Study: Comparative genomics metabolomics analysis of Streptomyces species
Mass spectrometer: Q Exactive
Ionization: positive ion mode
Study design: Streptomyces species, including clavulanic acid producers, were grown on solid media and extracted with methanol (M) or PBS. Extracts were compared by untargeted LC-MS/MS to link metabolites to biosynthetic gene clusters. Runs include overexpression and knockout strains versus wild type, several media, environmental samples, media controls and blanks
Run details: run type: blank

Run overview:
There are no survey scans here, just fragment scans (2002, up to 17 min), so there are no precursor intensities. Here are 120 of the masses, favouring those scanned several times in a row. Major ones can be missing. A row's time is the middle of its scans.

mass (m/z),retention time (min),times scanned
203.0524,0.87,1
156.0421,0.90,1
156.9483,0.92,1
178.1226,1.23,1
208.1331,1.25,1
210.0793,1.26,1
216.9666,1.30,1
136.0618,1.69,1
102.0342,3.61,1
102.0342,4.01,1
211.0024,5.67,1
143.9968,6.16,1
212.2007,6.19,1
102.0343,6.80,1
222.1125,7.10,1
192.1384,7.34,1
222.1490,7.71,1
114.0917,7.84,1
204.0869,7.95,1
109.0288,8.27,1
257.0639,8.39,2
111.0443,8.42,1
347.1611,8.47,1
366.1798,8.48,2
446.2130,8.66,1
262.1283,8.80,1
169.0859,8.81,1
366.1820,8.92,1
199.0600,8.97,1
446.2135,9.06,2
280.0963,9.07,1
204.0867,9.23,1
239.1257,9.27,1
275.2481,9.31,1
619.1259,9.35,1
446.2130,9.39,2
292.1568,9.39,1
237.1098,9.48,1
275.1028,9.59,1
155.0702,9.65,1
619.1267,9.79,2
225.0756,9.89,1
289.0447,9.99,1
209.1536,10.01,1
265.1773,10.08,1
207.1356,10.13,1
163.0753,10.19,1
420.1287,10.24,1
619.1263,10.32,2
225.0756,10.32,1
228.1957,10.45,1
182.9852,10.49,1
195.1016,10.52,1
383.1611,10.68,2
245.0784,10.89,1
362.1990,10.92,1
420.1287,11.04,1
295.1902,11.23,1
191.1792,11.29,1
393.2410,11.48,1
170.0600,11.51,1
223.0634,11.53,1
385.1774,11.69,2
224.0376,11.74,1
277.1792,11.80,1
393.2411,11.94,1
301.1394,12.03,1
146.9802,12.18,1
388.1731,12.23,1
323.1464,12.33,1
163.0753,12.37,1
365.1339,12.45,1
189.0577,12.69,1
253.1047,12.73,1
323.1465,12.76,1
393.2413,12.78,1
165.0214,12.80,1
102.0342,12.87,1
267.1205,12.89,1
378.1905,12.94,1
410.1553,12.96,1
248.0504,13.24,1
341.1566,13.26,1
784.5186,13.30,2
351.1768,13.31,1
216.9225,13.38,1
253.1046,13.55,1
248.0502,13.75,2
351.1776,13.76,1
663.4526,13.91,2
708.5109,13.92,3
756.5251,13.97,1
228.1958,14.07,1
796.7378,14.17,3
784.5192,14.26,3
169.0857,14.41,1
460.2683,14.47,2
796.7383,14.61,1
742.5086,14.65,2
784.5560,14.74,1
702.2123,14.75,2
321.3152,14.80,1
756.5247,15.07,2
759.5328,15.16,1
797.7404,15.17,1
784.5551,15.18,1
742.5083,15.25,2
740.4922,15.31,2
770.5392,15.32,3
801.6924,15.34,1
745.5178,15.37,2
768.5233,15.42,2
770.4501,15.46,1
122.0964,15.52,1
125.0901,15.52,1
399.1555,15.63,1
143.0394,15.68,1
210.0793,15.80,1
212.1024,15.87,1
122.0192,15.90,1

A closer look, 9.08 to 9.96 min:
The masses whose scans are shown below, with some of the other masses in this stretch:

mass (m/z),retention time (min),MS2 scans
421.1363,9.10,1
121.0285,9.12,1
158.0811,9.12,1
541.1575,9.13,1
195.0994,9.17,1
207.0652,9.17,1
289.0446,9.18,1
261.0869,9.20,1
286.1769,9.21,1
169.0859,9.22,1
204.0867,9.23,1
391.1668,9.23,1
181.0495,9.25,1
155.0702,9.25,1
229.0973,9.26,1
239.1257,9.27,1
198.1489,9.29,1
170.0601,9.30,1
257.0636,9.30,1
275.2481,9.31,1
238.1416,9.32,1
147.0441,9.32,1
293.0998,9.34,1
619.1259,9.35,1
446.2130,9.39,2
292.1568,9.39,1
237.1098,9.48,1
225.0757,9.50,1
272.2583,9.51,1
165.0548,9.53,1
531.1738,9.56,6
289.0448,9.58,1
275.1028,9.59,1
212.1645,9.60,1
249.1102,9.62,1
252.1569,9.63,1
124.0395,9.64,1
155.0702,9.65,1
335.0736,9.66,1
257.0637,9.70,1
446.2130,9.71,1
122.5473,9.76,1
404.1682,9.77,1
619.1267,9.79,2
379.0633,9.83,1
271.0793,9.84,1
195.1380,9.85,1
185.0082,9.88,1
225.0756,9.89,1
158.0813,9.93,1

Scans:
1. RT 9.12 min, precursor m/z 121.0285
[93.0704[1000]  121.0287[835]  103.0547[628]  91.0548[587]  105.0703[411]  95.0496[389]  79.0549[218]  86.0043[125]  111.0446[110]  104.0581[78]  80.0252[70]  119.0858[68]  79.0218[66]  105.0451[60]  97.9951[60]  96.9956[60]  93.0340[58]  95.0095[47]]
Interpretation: Composition C7H5O2+; not identified further. Much of the strong signal is not assigned to this ion.

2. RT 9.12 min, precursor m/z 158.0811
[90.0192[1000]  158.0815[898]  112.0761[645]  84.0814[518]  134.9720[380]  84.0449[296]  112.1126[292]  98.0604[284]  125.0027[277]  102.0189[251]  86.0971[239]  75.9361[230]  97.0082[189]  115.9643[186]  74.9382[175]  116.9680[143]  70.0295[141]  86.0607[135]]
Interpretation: Likely formula C7H11NO3 ([M+H]+, ion C7H12NO3+). Likely class: Carboxylic acids and derivatives.
Fragment ions:
70.0295 = C3H4NO+ (loss of C4H8O2)
84.0449 = C4H6NO+ (loss of C3H6O2)
84.0814 = C5H10N+ (loss of C2H2O3)
86.0607 = C4H8NO+ (loss of C3H4O2)
86.0971 = C5H12N+ (loss of C2O3)
90.0192 = C2H4NO3+ (loss of C5H8)
98.0604 = C5H8NO+ (loss of C2H4O2)
102.0189 = C3H4NO3+ (loss of C4H8)
112.0761 = C6H10NO+ (loss of CH2O2)
158.0815 = precursor

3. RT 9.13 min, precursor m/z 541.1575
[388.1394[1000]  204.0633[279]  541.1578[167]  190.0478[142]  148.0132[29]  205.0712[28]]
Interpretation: Tentative formulas, best first: C28H26N2NaO8+, score 0.41.

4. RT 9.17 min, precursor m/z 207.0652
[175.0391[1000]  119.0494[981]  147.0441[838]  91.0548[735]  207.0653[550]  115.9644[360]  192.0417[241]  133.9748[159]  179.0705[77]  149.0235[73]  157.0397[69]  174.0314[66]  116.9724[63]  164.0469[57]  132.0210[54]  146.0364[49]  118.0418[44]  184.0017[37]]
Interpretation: Putatively Sinapic acid (C11H12O5, [M+H-H2O]+): Oc1c(OC)cc(C=CC(=O)O)cc1OC. (Phenylpropanoids and polyketides > Cinnamic acids and derivatives).
Fragment ions:
91.0548 = C7H7+ benzyl/tropylium
119.0494 = C8H7O+ (loss of C3H4O3)
147.0441 = C9H7O2+ coumaroyl acylium
149.0235 = C8H5O3+ (loss of C3H6O)
175.0391 = C10H7O3+ (loss of CH4O)
179.0705 = C10H11O3+ (loss of CO)
192.0417 = C10H8O4+•
207.0653 = precursor

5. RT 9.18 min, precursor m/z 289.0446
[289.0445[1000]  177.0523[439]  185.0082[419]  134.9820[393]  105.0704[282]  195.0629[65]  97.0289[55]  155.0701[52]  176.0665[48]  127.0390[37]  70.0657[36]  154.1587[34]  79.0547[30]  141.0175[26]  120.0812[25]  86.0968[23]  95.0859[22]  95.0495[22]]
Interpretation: Tentative formulas, best first: C9H15NaO7P+, score 0.54. Top candidate: [M+Na]+ of C9H15O7P. Assuming C9H15NaO7P+: assigned product ions: 195.0629 C8H12NaO4+, 177.0523 C8H10NaO3+, 155.0701 C8H11O3+, 134.9820 CH5NaO4P+, 127.0390 C6H7O3+, 105.0704 C8H9+, 97.0289 C5H5O2+, 95.0859 C7H11+, 95.0495 C6H7O+, 79.0547 C6H7+.

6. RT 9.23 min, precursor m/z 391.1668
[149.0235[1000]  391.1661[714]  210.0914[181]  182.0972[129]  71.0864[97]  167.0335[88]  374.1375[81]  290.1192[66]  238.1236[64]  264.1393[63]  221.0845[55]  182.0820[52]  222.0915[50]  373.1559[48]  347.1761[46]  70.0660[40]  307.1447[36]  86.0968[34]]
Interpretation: Best ion formula, uncertain: C20H24FN2O5+.
Fragment ions:
71.0864 = C5H11+
149.0235 = C8H5O3+
167.0335 = C8H7O4+
210.0914 = C14H12NO+ (loss of C6H12FNO4)
222.0915 = C15H12NO+ (loss of C5H12FNO4)
290.1192 = C16H17FNO3+ (loss of C4H7NO2)
347.1761 = C19H24FN2O3+ (loss of CO2)
373.1559 = C20H22FN2O4+ (loss of H2O)
391.1661 = precursor

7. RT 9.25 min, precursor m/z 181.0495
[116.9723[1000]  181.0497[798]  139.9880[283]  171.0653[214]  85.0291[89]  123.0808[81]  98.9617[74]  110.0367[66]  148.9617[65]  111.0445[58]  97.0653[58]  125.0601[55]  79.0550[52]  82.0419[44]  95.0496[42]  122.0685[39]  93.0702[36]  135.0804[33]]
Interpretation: Composition C9H9O4+; not identified further. Much of the strong signal is not assigned to this ion.

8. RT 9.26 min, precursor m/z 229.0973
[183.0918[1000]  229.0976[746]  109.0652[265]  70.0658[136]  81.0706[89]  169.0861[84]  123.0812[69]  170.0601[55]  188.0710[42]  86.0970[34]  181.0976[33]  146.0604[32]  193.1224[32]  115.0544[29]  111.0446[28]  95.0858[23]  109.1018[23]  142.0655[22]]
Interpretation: Best ion formula, uncertain: C13H13N2O2+.
Fragment ions:
70.0658 = C4H8N+ (loss of C9H5NO2)
81.0706 = C6H9+ (loss of C7H4N2O2)
109.0652 = C7H9O+ (loss of C6H4N2O)
170.0601 = C11H8NO+ (loss of C2H5NO)
183.0918 = C12H11N2+ (loss of CH2O2)
188.0710 = C11H10NO2+ (loss of C2H3N)
229.0976 = precursor

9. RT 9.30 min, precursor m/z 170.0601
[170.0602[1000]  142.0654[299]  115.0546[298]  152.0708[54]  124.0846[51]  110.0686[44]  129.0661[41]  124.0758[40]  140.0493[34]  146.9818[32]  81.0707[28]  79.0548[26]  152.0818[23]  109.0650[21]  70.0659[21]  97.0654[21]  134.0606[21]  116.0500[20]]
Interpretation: Composition C11H8NO+; not identified further.
Fragment ions:
115.0546 = C9H7+ (loss of C2HNO)
116.0500 = C8H6N+ (loss of C3H2O)
140.0493 = C10H6N+ (loss of CH2O)
142.0654 = C10H8N+ (loss of CO)
170.0602 = precursor

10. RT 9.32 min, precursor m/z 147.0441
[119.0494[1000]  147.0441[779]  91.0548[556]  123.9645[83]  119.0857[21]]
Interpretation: Composition C9H7O2+; not identified further.
Fragment ions:
91.0548 = C7H7+ (loss of C2O2)
119.0494 = C8H7O+ (loss of CO)
147.0441 = precursor

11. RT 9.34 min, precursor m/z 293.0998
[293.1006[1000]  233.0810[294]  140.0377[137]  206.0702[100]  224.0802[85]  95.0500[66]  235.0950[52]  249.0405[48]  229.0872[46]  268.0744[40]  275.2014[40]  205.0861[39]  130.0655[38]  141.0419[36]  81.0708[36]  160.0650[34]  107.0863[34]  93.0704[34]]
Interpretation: Best ion formula, uncertain: C13H18NaO6+.
Fragment ions:
81.0708 = C6H9+
93.0704 = C7H9+
95.0500 = C6H7O+ (loss of C7H11NaO5)
107.0863 = C8H11+ (loss of C5H7NaO6)
205.0861 = C12H13O3+
233.0810 = C13H13O4+
235.0950 = C11H16NaO4+ (loss of C2H2O2)
293.1006 = precursor

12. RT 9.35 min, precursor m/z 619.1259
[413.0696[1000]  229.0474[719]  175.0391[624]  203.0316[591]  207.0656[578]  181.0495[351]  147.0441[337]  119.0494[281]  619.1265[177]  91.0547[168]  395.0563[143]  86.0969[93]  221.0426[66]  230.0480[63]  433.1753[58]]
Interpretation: Likely formula C26H28O16 ([M+Na]+, ion C26H28NaO16+). Likely class: Organooxygen compounds.
Fragment ions:
91.0547 = C7H7+
119.0494 = C8H7O+
147.0441 = C9H7O2+
175.0391 = C10H7O3+
181.0495 = C9H9O4+
203.0316 = C9H8NaO4+
207.0656 = C11H11O4+
221.0426 = C9H10NaO5+
229.0474 = C11H10NaO4+
413.0696 = C15H18NaO12+
619.1265 = precursor
Chance of each structure for C26H28O16 [M+Na]+:
15% COc1cc(C=CC(=O)OC(C(=O)O)C(O)C(O)C(OC(=O)c2cc(OC)c(O)c(OC)c2)C(=O)O)cc(OC)c1O (in silico)
85% other

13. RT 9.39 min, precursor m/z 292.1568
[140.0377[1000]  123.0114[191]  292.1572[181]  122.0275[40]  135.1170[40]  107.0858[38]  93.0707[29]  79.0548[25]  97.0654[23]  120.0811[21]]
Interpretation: Tentative formulas, best first: C13H26NO4S+, score 0.42.

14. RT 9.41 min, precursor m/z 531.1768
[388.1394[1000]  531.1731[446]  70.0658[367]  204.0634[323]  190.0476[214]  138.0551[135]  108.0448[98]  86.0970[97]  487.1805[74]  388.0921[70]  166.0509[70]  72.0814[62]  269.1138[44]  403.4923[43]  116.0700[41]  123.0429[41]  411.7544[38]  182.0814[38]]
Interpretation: Small ions: 138.0551 C7H8NO2+, 108.0448 C6H6NO+, 86.0970 C5H12N+, 72.0814 C4H10N+, 70.0658 C4H8N+.

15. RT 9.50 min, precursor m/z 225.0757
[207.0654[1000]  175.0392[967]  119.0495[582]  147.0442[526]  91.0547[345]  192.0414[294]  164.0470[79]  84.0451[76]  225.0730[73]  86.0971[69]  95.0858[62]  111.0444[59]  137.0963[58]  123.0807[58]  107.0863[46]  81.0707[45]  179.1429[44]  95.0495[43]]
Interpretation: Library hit: Sinapic acid; C11H12O5; [M+H]+; COc1cc(C=CC(=O)O)cc(OC)c1O. Stereochemistry is not determined. Compound class: Phenylpropanoids and polyketides / Cinnamic acids and derivatives.
Fragment ions:
91.0547 = C7H7+ benzyl/tropylium
95.0495 = C6H7O+ (loss of C5H6O4)
119.0495 = C8H7O+ (loss of C3H6O4)
147.0442 = C9H7O2+ coumaroyl acylium
175.0392 = C10H7O3+
192.0414 = C10H8O4+•
207.0654 = C11H11O4+ (loss of H2O)

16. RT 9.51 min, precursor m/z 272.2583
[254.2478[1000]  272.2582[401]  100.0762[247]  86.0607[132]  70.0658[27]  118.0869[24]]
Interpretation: Likely formula C16H33NO2 ([M+H]+, ion C16H34NO2+).
Fragment ions:
86.0607 = C4H8NO+ (loss of C12H26O)
100.0762 = C5H10NO+ (loss of C11H24O)
254.2478 = C16H32NO+ (loss of H2O)
272.2582 = precursor
Chance of each structure for C16H33NO2 [M+H]+:
11% CCCCCCCCCCCCN1CCOC(O)C1 (in silico)
89% other

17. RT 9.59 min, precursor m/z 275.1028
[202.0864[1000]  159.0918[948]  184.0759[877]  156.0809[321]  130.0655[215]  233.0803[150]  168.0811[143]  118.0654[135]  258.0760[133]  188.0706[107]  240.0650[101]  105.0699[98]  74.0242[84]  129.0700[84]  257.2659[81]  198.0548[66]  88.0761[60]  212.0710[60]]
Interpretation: Best formula C14H14N2O4 as [M+H]+; not identified further.
Fragment ions:
74.0242 = C2H4NO2+
88.0761 = C4H10NO+ (loss of C10H5NO3)
105.0699 = C8H9+ (loss of C6H6N2O4)
118.0654 = C8H8N+ (loss of C6H7NO4)
129.0700 = C10H9+ (loss of C4H6N2O4)
130.0655 = C9H8N+ (loss of C5H7NO4)
156.0809 = C11H10N+ (loss of C3H5NO4)
159.0918 = C10H11N2+ (loss of C4H4O4)
168.0811 = C12H10N+ (loss of C2H5NO4)
184.0759 = C12H10NO+ (loss of C2H5NO3)
188.0706 = C11H10NO2+ (loss of C3H5NO2)
198.0548 = C12H8NO2+ (loss of C2H7NO2)
202.0864 = C12H12NO2+ (loss of C2H3NO2)
212.0710 = C13H10NO2+ (loss of CH5NO2)
233.0803 = C13H13O4+ (loss of CH2N2)
240.0650 = C14H10NO3+ (loss of H2O + NH3)
258.0760 = C14H12NO4+ (loss of NH3)

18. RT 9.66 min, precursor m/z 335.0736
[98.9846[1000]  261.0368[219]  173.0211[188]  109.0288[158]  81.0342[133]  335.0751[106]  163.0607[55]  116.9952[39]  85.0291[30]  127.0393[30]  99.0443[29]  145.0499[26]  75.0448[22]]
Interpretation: Likely formula C9H19O11P ([M+H]+, ion C9H20O11P+). Likely class: Glycerophospholipids.
Fragment ions:
81.0342 = C5H5O+
98.9846 = H4O4P+
109.0288 = C6H5O2+
163.0607 = C6H11O5+ (loss of C3H9O6P)
173.0211 = C3H10O6P+ (loss of C6H10O5)
261.0368 = C6H14O9P+ (loss of C3H6O2)
335.0751 = precursor
Chance of each structure for C9H19O11P [M+H]+:
38% Glycerylphosphoinositol, O=P(O)(OCC(O)CO)OC1C(O)C(O)C(O)C(O)C1O
4% O=P(O)(OCC(O)CO)OC1OC(CO)C(O)C(O)C1O
3% O=P(O)(OC(CO)CO)OC1C(O)C(O)C(O)C(O)C1O (in silico)
55% other

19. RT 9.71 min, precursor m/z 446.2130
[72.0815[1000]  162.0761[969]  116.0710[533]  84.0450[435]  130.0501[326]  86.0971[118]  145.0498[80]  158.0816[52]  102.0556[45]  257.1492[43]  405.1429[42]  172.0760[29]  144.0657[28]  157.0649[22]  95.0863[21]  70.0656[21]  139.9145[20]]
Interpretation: Tentative formulas, best first: C19H32N3O9+, score 0.58. Assuming C19H32N3O9+: fragment formulas: 257.1492 C12H21N2O4+, 162.0761 C6H12NO4+, 158.0816 C7H12NO3+, 145.0498 C6H9O4+, 130.0501 C5H8NO3+, 116.0710 C5H10NO2+, 102.0556 C4H8NO2+, 86.0971 C5H12N+, 84.0450 C4H6NO+, 72.0815 C4H10N+.

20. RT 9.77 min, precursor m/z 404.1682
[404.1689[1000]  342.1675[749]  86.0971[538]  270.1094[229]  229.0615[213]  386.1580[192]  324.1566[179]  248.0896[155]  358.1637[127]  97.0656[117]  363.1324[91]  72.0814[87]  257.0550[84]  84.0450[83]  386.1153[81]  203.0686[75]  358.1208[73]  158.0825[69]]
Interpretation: Best ion formula, uncertain: C19H27NNaO7+.
Fragment ions:
72.0814 = C4H10N+
84.0450 = C4H6NO+
86.0971 = C5H12N+
97.0656 = C6H9O+
203.0686 = C10H12NaO3+
248.0896 = C11H15NNaO4+ (loss of C8H12O3)
270.1094 = C13H18O6+•
324.1566 = C18H23NNaO3+ (loss of CH4O4)
342.1675 = C18H25NNaO4+ (loss of CH2O3)
358.1637 = C18H25NNaO5+ (loss of CH2O2)
386.1580 = C19H25NNaO6+ (loss of H2O)
404.1689 = precursor

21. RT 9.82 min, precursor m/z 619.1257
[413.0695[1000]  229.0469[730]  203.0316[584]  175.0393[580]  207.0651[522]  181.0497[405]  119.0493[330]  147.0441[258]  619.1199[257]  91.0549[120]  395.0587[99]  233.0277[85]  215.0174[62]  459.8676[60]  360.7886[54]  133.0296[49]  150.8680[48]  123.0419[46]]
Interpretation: Likely formula C26H28O16 ([M+Na]+, ion C26H28NaO16+). Likely class: Organooxygen compounds.
Fragment ions:
91.0549 = C7H7+
119.0493 = C8H7O+
123.0419 = C5H8NaO2+
133.0296 = C8H5O2+
147.0441 = C9H7O2+
175.0393 = C10H7O3+
181.0497 = C9H9O4+
203.0316 = C9H8NaO4+
207.0651 = C11H11O4+
215.0174 = C6H8NaO7+
229.0469 = C11H10NaO4+
233.0277 = C6H10NaO8+
395.0587 = C15H16NaO11+
413.0695 = C15H18NaO12+
Chance of each structure for C26H28O16 [M+Na]+:
15% COc1cc(C=CC(=O)OC(C(=O)O)C(O)C(O)C(OC(=O)c2cc(OC)c(O)c(OC)c2)C(=O)O)cc(OC)c1O (in silico)
85% other

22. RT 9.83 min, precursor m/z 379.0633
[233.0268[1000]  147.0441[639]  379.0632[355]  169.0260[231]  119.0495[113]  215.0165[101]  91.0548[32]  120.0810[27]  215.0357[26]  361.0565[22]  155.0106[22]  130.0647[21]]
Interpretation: [M+Na]+ of C15H16O10; best candidate, uncertain: Coumaroyl + C6H9O8, O=C(C=Cc1ccc(O)cc1)OC(C(=O)O)C(O)C(O)C(O)C(=O)O.
Fragment ions:
119.0495 = C8H7O+
147.0441 = C9H7O2+
169.0260 = C9H6NaO2+
215.0165 = C6H8NaO7+ (loss of C9H8O3)
233.0268 = C6H10NaO8+ (loss of C9H6O2)
379.0632 = precursor
Chance of each structure for C15H16O10 [M+Na]+:
66% Coumaroyl + C6H9O8, O=C(C=Cc1ccc(O)cc1)OC(C(=O)O)C(O)C(O)C(O)C(=O)O
34% other

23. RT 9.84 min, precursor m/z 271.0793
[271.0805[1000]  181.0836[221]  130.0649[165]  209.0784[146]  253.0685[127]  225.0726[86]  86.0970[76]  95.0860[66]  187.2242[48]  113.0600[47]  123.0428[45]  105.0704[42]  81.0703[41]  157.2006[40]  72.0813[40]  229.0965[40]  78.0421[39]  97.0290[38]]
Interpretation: Neutral losses: H2O to 253.0685. Small ions: 113.0600 C6H9O2+, 105.0704 C8H9+, 97.0290 C5H5O2+, 81.0703 C6H9+.

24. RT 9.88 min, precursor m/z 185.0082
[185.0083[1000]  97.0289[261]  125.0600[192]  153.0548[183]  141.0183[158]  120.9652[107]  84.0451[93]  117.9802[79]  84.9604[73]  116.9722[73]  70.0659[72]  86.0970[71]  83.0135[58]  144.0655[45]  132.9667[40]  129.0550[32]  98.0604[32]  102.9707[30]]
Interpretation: Neutral losses: CO2 to 141.0183. Small ions: 97.0289 C5H5O2+, 83.0135 C4H3O2+.

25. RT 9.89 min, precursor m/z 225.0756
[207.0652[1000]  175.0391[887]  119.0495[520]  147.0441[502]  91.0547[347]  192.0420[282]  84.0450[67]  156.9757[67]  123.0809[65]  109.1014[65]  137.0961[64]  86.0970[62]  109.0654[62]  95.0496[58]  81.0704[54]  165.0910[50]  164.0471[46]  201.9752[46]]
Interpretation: Tentative: Sinapic acid (C11H12O5, [M+H]+), COc1cc(C=CC(=O)O)cc(OC)c1O, or a close isomer. (Cinnamic acids and derivatives).
Fragment ions:
91.0547 = C7H7+ (loss of C4H6O5)
95.0496 = C6H7O+ (loss of C5H6O4)
119.0495 = C8H7O+ (loss of C3H6O4)
147.0441 = C9H7O2+ (loss of C2H6O3)
175.0391 = C10H7O3+
192.0420 = C10H8O4+•
207.0652 = C11H11O4+ (loss of H2O)

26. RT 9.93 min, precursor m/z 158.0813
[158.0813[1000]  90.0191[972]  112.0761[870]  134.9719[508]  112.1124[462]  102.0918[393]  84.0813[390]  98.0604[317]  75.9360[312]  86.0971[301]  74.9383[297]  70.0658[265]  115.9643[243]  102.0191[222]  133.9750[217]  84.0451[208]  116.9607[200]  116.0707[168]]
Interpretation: Likely formula C7H11NO3 ([M+H]+, ion C7H12NO3+).
Fragment ions:
70.0658 = C4H8N+ (loss of C3H4O3)
84.0451 = C4H6NO+ (loss of C3H6O2)
84.0813 = C5H10N+ (loss of C2H2O3)
86.0971 = C5H12N+ (loss of C2O3)
90.0191 = C2H4NO3+ (loss of C5H8)
98.0604 = C5H8NO+ (loss of C2H4O2)
102.0191 = C3H4NO3+ (loss of C4H8)
102.0918 = C5H12NO+ (loss of C2O2)
112.0761 = C6H10NO+ (loss of CH2O2)
116.0707 = C5H10NO2+ (loss of C2H2O)
158.0813 = precursor

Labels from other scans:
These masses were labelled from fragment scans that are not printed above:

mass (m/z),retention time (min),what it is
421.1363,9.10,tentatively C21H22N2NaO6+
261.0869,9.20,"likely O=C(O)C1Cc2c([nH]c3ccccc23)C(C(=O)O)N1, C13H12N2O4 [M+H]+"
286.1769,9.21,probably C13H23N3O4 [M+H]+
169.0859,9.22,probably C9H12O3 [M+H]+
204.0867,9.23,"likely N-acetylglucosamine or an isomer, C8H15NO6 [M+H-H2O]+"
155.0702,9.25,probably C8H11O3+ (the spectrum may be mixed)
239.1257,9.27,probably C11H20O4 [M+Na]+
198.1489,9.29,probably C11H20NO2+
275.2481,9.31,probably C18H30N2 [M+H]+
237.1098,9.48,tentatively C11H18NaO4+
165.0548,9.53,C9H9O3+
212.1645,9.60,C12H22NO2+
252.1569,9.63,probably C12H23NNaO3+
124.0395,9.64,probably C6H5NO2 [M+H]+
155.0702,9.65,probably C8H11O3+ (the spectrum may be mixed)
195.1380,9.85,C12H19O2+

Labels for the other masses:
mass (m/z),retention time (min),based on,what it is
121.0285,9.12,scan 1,probably C7H5O2+ (the spectrum may be mixed)
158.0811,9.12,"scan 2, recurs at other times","probably C7H11NO3 [M+H]+ (perhaps background, or a peak's tail)"
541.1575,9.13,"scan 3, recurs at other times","unknown (perhaps background, or a peak's tail)"
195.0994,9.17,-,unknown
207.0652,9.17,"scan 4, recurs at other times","putatively Sinapic acid, C11H12O5 [M+H-H2O]+ (perhaps background, or a peak's tail)"
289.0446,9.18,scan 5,unknown
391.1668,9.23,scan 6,tentatively C20H24FN2O5+
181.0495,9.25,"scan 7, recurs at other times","probably C9H9O4+ (the spectrum may be mixed) (perhaps background, or a peak's tail)"
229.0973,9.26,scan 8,tentatively C13H13N2O2+
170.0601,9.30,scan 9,C11H8NO+
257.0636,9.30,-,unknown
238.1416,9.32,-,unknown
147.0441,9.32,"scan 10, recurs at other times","C9H7O2+ (perhaps background, or a peak's tail)"
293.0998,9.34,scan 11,tentatively C13H18NaO6+
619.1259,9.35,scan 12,probably C26H28O16 [M+Na]+
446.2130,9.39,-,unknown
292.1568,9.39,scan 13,unknown
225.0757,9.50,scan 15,"putatively Sinapic acid, C11H12O5 [M+H]+"
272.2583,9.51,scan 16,probably C16H33NO2 [M+H]+
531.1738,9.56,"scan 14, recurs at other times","unknown (perhaps background, or a peak's tail)"
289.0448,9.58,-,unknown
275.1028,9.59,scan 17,probably C14H14N2O4 [M+H]+
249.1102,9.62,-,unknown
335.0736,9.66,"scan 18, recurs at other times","probably C9H19O11P [M+H]+ (perhaps background, or a peak's tail)"
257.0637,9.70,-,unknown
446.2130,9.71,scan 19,unknown
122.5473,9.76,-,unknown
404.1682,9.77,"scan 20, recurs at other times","tentatively C19H27NNaO7+ (perhaps background, or a peak's tail)"
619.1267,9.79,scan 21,probably C26H28O16 [M+Na]+
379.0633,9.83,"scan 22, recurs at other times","tentatively Coumaroyl + C6H9O8, C15H16O10 [M+Na]+ (perhaps background, or a peak's tail)"
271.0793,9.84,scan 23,unknown
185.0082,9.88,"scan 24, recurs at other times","unknown (perhaps background, or a peak's tail)"
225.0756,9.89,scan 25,"tentatively Sinapic acid or an isomer, C11H12O5 [M+H]+"
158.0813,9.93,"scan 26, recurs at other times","probably C7H11NO3 [M+H]+ (perhaps background, or a peak's tail)"